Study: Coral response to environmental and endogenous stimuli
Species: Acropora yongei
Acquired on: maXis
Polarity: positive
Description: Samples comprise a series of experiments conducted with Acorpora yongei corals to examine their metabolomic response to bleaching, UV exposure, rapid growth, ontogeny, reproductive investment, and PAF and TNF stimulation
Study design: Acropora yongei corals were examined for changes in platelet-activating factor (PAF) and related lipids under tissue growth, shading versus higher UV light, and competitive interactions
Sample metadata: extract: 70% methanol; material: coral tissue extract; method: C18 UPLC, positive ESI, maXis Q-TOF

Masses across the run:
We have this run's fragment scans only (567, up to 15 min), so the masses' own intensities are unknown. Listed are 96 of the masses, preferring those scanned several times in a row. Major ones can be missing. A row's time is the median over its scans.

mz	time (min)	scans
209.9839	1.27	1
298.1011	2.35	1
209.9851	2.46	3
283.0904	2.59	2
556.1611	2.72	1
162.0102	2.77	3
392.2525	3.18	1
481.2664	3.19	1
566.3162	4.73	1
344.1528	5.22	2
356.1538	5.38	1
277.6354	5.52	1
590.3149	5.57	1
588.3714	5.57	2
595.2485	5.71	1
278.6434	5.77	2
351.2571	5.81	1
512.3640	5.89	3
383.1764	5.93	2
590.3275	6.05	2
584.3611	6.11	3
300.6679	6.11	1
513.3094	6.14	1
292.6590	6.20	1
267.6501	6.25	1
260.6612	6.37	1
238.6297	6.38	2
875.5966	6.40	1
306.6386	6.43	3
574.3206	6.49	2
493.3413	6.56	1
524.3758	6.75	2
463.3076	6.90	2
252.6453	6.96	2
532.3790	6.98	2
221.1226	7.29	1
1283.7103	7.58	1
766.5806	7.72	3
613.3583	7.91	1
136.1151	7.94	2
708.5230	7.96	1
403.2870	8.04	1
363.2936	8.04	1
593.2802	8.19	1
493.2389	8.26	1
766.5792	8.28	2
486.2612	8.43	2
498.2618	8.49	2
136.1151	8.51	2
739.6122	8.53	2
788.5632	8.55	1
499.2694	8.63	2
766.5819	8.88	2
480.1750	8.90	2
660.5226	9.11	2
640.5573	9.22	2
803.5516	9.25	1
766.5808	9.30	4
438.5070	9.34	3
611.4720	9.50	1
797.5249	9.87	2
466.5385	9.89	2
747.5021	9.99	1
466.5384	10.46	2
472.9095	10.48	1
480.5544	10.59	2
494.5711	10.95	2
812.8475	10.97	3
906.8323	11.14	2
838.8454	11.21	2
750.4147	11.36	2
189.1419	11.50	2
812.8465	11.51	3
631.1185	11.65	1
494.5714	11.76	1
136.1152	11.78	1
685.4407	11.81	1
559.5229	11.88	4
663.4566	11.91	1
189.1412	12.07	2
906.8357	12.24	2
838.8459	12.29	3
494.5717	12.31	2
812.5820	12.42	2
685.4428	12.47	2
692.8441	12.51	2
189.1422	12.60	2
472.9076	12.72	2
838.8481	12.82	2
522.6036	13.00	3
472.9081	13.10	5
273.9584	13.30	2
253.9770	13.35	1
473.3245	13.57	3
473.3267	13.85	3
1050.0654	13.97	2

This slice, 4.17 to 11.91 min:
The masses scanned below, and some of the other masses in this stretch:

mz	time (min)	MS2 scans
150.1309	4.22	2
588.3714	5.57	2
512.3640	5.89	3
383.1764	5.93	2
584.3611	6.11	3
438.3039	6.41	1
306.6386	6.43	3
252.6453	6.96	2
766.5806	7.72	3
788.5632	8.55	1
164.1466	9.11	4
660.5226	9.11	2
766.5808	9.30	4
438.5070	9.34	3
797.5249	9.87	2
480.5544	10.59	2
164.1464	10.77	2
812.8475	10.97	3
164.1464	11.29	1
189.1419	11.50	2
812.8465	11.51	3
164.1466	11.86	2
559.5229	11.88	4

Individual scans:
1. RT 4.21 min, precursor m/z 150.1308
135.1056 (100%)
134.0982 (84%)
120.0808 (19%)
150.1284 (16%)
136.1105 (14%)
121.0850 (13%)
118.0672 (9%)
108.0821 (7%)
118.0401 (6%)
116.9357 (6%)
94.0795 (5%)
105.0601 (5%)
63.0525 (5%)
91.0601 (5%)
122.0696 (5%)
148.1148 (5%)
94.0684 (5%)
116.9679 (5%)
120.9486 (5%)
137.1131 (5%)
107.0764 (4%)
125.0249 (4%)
Composition C10H16N+; not identified further. Confidence 0.92.

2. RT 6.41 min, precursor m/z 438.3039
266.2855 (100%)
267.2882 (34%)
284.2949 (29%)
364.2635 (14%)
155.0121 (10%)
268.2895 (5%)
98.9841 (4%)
Ion C21H45NO6P+, likely [M+H]+ of C21H44NO6P; structure open. Confidence 0.95. Class: Glycerophospholipids.

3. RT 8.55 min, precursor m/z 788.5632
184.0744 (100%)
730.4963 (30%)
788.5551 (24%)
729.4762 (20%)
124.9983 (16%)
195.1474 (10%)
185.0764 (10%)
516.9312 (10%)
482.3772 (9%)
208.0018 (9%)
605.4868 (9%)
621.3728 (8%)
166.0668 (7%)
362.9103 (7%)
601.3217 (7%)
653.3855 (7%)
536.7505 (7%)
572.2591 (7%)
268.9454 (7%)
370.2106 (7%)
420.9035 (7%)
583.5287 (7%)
Composition C44H80NNaO7P+; not identified further. Confidence 0.92. Class: Glycerophospholipids. Another ion of the same compound would help confirm this.

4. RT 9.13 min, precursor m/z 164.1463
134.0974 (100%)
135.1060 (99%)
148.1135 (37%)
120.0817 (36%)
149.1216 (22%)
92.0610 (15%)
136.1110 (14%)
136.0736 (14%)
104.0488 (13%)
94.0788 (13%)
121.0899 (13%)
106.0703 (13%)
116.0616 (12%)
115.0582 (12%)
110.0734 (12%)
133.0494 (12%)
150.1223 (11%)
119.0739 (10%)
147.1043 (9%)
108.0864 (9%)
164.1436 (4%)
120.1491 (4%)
Ion C11H18N+, likely [M+H]+ of C11H17N; structure open. Confidence 0.94.

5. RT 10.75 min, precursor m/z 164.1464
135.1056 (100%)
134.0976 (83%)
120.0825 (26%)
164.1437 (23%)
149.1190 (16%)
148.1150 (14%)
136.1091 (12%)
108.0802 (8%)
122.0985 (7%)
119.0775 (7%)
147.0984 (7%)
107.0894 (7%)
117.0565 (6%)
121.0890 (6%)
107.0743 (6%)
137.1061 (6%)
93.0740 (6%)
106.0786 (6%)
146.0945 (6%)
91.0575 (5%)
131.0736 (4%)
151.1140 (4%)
Ion C11H18N+, likely [M+H]+ of C11H17N; structure open. Confidence 0.97.

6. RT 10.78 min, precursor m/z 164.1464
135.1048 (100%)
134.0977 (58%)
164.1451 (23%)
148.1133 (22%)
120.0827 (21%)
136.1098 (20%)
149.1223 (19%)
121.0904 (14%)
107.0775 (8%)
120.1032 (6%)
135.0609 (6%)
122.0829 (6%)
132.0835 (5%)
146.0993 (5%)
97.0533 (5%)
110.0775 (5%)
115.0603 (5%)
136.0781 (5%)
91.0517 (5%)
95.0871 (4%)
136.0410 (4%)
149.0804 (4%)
Ion C11H18N+, likely [M+H]+ of C11H17N; structure open. Confidence 0.95.

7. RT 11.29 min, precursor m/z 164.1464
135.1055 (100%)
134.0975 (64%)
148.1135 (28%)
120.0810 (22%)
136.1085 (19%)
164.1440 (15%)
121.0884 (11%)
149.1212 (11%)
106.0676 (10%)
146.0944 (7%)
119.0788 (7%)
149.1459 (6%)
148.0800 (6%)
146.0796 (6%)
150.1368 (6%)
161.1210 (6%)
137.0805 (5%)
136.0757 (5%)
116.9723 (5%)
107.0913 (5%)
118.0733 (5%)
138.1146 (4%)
Ion C11H18N+, likely [M+H]+ of C11H17N; structure open. Confidence 0.95.

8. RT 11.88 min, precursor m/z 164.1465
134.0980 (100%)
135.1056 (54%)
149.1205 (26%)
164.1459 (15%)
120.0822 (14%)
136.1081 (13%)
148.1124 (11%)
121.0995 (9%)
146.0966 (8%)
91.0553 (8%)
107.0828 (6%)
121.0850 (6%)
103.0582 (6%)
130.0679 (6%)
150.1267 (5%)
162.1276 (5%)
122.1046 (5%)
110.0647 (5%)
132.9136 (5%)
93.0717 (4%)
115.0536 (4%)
Ion C11H18N+, likely [M+H]+ of C11H17N; structure open. Confidence 0.95.

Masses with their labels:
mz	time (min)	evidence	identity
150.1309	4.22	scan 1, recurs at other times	C10H16N+ (perhaps background, or a peak's tail)
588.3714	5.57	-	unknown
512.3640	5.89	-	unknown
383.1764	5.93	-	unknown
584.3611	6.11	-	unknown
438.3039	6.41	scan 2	probably C21H44NO6P [M+H]+
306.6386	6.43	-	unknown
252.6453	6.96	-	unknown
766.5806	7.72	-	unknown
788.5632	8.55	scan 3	probably C44H80NNaO7P+
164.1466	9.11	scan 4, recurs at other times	probably C11H17N [M+H]+ (perhaps background, or a peak's tail)
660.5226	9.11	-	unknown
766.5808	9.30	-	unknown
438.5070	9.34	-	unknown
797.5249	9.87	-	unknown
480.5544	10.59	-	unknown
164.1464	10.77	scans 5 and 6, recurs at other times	probably C11H17N [M+H]+ (perhaps background, or a peak's tail)
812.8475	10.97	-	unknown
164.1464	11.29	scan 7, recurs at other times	probably C11H17N [M+H]+ (perhaps background, or a peak's tail)
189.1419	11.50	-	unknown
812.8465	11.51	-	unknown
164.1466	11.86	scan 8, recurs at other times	probably C11H17N [M+H]+ (perhaps background, or a peak's tail)
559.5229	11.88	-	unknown